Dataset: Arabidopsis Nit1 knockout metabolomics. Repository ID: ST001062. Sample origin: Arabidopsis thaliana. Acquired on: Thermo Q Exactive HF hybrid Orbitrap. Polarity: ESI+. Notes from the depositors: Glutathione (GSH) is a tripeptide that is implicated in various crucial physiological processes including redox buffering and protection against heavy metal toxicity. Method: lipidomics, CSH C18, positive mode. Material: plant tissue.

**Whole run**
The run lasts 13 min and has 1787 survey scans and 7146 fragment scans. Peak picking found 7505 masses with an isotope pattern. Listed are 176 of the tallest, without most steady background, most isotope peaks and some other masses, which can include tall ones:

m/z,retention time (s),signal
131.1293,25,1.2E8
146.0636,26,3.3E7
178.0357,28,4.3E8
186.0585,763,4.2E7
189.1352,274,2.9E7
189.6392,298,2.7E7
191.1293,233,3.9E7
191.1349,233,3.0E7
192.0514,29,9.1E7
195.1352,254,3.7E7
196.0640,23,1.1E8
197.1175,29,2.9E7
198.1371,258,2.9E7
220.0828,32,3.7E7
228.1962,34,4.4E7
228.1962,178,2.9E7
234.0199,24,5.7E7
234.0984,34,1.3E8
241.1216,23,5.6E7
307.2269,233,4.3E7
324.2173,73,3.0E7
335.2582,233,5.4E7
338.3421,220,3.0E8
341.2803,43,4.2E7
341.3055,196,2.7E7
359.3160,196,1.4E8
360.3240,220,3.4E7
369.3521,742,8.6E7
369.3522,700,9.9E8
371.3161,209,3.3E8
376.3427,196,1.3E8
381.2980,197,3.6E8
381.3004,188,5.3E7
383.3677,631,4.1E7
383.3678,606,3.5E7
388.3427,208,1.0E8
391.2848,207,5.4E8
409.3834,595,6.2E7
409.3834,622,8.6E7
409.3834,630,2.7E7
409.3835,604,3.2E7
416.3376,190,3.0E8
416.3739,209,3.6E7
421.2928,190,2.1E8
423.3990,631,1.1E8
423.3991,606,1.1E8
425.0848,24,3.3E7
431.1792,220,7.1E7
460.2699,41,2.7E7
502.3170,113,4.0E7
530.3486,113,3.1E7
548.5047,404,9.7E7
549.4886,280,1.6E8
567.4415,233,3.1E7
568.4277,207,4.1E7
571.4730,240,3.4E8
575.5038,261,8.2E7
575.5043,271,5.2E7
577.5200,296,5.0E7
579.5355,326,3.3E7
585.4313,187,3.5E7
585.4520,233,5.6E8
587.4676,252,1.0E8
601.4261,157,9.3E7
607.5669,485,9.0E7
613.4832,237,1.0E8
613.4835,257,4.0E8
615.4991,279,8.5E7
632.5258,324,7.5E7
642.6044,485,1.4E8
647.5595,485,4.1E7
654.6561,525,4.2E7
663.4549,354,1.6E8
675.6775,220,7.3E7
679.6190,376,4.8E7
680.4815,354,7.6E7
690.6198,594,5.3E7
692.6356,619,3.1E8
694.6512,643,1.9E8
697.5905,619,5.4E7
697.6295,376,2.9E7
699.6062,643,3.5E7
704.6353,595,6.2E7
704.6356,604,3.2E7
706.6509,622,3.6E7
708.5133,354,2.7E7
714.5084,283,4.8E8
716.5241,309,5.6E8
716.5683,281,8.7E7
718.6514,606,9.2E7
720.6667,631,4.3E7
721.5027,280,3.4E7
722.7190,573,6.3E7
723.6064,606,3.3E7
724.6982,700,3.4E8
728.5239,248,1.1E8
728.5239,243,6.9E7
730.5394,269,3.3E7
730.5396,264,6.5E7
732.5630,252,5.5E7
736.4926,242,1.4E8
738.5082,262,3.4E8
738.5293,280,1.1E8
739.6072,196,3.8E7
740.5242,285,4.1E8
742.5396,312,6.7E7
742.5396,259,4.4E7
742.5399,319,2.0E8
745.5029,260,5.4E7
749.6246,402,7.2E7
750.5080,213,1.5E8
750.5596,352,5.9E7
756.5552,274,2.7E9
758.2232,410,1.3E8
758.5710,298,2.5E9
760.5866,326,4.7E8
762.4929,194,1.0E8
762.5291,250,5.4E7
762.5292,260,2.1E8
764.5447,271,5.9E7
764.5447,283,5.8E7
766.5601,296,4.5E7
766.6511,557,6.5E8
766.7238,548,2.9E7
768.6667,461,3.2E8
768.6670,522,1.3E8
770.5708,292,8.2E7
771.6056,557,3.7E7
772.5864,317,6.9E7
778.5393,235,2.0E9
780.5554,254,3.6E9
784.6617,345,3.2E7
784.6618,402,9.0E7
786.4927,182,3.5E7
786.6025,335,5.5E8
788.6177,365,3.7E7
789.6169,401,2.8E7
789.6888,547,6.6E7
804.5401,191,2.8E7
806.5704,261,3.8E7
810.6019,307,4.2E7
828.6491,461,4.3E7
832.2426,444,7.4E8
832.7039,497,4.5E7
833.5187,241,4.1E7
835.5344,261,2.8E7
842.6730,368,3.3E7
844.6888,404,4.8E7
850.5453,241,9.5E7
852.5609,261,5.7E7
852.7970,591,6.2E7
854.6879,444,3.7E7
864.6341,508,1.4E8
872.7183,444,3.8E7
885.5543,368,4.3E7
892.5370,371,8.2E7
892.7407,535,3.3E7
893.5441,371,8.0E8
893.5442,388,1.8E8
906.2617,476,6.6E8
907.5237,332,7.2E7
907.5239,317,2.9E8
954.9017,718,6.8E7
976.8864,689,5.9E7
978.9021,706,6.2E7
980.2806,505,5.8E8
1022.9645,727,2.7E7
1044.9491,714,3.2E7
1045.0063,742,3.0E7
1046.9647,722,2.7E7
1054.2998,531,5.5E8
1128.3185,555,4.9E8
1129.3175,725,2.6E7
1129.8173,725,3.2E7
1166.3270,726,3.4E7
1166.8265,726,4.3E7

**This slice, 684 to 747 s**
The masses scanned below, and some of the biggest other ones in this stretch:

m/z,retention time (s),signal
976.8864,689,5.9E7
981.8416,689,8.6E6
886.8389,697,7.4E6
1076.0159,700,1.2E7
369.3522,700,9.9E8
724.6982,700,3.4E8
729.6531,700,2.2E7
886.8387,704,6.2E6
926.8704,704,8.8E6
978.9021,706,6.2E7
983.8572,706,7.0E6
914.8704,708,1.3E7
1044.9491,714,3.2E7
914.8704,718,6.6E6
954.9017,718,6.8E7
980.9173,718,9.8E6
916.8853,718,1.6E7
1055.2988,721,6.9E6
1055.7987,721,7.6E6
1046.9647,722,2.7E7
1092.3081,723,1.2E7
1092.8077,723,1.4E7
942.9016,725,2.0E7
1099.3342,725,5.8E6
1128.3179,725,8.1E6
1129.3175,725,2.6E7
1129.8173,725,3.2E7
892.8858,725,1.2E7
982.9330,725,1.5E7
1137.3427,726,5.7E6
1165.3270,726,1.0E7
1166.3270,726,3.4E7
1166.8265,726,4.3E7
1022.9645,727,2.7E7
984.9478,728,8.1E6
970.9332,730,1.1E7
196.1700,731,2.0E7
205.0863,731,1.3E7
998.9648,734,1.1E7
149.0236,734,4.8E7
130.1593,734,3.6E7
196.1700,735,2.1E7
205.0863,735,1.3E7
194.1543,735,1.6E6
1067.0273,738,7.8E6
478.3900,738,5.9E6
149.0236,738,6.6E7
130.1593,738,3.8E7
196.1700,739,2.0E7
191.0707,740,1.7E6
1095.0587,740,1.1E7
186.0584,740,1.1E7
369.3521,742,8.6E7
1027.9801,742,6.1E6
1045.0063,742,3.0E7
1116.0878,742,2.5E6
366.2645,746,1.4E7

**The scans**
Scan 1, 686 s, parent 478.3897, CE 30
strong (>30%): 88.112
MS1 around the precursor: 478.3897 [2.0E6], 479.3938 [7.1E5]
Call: Tentative composition C29H52NO4+. Confidence 0.74.
Annotated peaks: 88.112 C5H14N+

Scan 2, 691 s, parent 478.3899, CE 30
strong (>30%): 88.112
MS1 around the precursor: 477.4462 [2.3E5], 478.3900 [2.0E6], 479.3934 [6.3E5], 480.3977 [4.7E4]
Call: Composition C29H52NO4+; not identified further. This scan alone may not settle the call. Confidence 0.97.
Annotated peaks: 88.112 C5H14N+

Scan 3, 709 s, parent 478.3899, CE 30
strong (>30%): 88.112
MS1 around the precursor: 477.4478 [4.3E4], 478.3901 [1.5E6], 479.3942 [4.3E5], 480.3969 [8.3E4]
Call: Composition C29H52NO4+; not identified further. Confidence 0.91. Likely class: Steroids and steroid derivatives.
Annotated peaks: 88.112 C5H14N+

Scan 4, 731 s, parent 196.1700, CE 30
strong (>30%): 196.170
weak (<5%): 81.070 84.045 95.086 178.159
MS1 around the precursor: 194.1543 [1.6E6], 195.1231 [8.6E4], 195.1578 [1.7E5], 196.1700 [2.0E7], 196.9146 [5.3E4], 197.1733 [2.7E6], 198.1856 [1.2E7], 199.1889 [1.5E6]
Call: Composition C12H22NO+; not identified further. Confidence 0.99.
Annotated peaks: 81.070 C6H9+; 84.045 C4H6NO+; 95.086 C7H11+; 178.159 C12H20N+ (H2O lost); 196.170 C12H22NO+ precursor

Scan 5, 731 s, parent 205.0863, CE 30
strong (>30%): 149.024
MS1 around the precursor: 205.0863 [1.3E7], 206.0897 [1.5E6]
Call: Composition C12H13O3+; not identified further. Confidence 0.97.
Annotated peaks: 149.024 C8H5O3+ (C4H8 lost)

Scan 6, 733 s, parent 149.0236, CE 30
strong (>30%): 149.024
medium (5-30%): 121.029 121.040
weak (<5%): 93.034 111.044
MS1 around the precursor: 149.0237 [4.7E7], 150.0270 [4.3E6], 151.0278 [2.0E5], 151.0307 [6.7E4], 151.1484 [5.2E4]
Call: Composition C8H5O3+; not identified further. Confidence 1.00.
Annotated peaks: 121.029 C7H5O2+ (CO lost); 149.024 C8H5O3+ precursor

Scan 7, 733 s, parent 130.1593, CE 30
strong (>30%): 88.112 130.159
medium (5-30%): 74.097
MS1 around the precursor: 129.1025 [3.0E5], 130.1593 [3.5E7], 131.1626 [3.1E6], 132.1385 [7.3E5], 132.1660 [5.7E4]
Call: Composition C8H20N+; not identified further. Confidence 1.00. Likely class: Organonitrogen compounds.
Annotated peaks: 74.097 C4H12N+ (C4H8 lost); 88.112 C5H14N+ (C3H6 lost); 130.159 C8H20N+ precursor

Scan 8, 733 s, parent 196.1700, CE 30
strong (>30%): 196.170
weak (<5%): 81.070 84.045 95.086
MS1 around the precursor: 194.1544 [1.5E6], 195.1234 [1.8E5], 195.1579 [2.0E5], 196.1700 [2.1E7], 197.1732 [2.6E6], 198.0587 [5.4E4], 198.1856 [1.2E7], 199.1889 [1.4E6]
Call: Composition C12H22NO+; not identified further. Confidence 1.00.
Annotated peaks: 81.070 C6H9+; 84.045 C4H6NO+; 95.086 C7H11+; 196.170 C12H22NO+ precursor

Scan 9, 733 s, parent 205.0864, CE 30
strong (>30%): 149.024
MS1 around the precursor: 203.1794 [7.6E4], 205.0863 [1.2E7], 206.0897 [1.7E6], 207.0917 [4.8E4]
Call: Composition C12H13O3+; not identified further. Confidence 0.97.
Annotated peaks: 149.024 C8H5O3+ (C4H8 lost)

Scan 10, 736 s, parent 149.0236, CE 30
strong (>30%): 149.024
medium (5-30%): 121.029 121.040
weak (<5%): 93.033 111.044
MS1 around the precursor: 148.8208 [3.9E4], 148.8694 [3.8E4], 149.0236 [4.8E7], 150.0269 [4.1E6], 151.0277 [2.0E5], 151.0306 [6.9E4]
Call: Composition C8H5O3+; not identified further. Confidence 1.00.
Annotated peaks: 93.033 C6H5O+ (C2O2 lost); 121.029 C7H5O2+ (CO lost); 149.024 C8H5O3+ precursor

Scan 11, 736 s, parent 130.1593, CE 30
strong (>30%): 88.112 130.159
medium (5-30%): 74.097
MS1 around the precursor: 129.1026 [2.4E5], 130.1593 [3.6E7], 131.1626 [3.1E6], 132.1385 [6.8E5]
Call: Composition C8H20N+; not identified further. Confidence 1.00. Likely class: Organonitrogen compounds.
Annotated peaks: 74.097 C4H12N+ (C4H8 lost); 88.112 C5H14N+ (C3H6 lost); 130.159 C8H20N+ precursor

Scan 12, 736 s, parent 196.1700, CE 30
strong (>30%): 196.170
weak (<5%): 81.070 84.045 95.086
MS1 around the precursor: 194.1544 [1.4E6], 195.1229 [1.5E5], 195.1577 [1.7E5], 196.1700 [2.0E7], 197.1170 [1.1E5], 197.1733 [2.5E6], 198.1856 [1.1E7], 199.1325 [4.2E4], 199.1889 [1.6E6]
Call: Composition C12H22NO+; not identified further. Confidence 1.00.
Annotated peaks: 81.070 C6H9+; 84.045 C4H6NO+; 95.086 C7H11+; 196.170 C12H22NO+ precursor

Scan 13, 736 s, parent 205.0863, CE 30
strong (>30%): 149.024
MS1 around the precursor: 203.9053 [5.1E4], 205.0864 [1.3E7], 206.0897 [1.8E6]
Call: Composition C12H13O3+; not identified further. Confidence 0.97.
Annotated peaks: 149.024 C8H5O3+ (C4H8 lost)

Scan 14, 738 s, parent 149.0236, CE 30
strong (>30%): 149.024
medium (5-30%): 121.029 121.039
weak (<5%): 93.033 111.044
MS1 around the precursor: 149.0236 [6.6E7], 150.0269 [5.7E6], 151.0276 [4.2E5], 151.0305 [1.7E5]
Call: Composition C8H5O3+; not identified further. Confidence 1.00.
Annotated peaks: 93.033 C6H5O+ (C2O2 lost); 121.029 C7H5O2+ (CO lost); 149.024 C8H5O3+ precursor

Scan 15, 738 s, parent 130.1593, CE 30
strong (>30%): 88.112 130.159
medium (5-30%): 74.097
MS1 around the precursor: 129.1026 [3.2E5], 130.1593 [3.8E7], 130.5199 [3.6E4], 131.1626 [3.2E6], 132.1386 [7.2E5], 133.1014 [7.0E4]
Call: Composition C8H20N+; not identified further. Confidence 1.00. Likely class: Organonitrogen compounds.
Annotated peaks: 74.097 C4H12N+ (C4H8 lost); 88.112 C5H14N+ (C3H6 lost); 130.159 C8H20N+ precursor

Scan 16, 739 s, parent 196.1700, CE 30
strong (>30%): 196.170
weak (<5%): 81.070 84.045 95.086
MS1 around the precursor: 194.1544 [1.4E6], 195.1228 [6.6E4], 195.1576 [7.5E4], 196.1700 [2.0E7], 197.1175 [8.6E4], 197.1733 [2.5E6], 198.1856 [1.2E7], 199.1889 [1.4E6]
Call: Composition C12H22NO+; not identified further. Confidence 1.00.
Annotated peaks: 81.070 C6H9+; 84.045 C4H6NO+; 95.086 C7H11+; 196.170 C12H22NO+ precursor

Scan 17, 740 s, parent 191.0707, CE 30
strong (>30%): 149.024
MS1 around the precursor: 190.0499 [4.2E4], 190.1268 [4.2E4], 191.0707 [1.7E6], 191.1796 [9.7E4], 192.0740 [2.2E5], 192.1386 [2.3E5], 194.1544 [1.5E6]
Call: Composition C11H11O3+; not identified further. Confidence 0.95.
Annotated peaks: 149.024 C8H5O3+ (C3H6 lost)

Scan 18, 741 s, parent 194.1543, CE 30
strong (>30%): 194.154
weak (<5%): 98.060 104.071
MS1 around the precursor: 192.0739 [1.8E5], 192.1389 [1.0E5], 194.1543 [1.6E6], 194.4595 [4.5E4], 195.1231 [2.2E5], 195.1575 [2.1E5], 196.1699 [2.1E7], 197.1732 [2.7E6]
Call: Tentative composition C12H20NO+. Confidence 0.78.
Annotated peaks: 98.060 C5H8NO+ (C7H12 lost); 194.154 C12H20NO+ precursor

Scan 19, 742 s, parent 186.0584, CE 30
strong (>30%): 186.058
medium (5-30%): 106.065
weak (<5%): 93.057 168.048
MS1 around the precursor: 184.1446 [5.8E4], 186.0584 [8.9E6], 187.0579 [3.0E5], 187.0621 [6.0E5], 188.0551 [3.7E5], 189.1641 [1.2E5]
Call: Tentative composition C8H12NO2S+. The call may need more than this one scan. Confidence 0.82.
Annotated peaks: 93.057 C6H7N+•; 106.065 C7H8N+ (CH4O2S lost); 168.048 C8H10NOS+ (H2O lost); 186.058 C8H12NO2S+ precursor

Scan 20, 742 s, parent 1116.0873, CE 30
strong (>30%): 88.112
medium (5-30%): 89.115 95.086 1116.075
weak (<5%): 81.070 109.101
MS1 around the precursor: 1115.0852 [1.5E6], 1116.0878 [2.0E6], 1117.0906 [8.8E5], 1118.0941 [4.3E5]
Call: Small ions: 95.086 C7H11+, 88.112 C5H14N+.

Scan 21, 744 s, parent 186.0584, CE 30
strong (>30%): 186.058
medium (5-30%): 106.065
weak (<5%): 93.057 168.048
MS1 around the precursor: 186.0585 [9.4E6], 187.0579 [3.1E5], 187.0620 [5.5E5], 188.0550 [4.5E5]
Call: Tentative composition C8H12NO2S+. The call may need more than this one scan. Confidence 0.82.
Annotated peaks: 93.057 C6H7N+•; 106.065 C7H8N+ (CH4O2S lost); 168.048 C8H10NOS+ (H2O lost); 186.058 C8H12NO2S+ precursor

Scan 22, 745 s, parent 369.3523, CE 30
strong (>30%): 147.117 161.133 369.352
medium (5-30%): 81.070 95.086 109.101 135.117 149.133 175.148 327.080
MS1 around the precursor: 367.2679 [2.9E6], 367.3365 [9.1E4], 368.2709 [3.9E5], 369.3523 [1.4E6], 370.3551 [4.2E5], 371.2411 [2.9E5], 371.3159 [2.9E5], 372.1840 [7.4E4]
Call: Composition C27H45+; not identified further. Confidence 1.00. Likely class: Steroids and steroid derivatives.
Annotated peaks: 81.070 C6H9+; 95.086 C7H11+; 109.101 C8H13+; 135.117 C10H15+; 147.117 C11H15+; 149.133 C11H17+; 161.133 C12H17+; 175.148 C13H19+; 369.352 C27H45+ precursor

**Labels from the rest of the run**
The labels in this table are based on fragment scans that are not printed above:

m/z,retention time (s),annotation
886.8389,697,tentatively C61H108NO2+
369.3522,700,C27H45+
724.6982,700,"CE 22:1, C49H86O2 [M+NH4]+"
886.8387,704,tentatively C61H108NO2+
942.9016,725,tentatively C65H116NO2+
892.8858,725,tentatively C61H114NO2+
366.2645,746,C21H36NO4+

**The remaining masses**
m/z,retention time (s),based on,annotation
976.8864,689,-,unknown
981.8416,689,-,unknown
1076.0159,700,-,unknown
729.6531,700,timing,probably [M+Na]+ of the molecule that gives 724.6982 (CE 22:1)
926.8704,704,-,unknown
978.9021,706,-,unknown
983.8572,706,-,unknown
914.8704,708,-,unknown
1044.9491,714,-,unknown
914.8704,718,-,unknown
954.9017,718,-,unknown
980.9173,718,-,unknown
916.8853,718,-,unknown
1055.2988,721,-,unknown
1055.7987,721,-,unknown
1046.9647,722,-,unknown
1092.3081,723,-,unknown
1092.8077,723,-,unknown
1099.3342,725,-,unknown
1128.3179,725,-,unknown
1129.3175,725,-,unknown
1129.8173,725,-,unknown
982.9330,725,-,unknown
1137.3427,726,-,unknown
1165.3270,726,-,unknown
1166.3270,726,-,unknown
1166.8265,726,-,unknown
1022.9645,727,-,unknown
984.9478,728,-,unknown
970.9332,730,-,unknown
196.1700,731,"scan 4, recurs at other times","C12H22NO+ (perhaps background, or a peak's tail)"
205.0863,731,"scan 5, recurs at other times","C12H13O3+ (perhaps background, or a peak's tail)"
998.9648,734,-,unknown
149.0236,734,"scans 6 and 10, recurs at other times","C8H5O3+ (perhaps background, or a peak's tail)"
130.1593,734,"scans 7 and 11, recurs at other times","C8H20N+ (perhaps background, or a peak's tail)"
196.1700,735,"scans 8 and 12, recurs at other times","C12H22NO+ (perhaps background, or a peak's tail)"
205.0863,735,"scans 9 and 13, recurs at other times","C12H13O3+ (perhaps background, or a peak's tail)"
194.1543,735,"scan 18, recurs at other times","tentatively C12H20NO+ (perhaps background, or a peak's tail)"
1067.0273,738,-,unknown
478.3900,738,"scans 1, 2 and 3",tentatively C29H52NO4+
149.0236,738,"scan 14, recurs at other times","C8H5O3+ (perhaps background, or a peak's tail)"
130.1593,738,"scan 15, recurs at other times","C8H20N+ (perhaps background, or a peak's tail)"
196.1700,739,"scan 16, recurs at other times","C12H22NO+ (perhaps background, or a peak's tail)"
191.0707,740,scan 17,C11H11O3+
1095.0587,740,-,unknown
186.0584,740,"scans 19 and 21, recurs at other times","tentatively C8H12NO2S+ (perhaps background, or a peak's tail)"
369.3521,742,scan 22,C27H45+
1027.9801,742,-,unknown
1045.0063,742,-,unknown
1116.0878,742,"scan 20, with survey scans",probably an isotope peak of 1115.0851

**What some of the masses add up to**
- At 700 s, 2 masses probably come from one molecule, CE 22:1 (C49H86O2): 724.6982 [M+NH4]+ and 729.6531 [M+Na]+.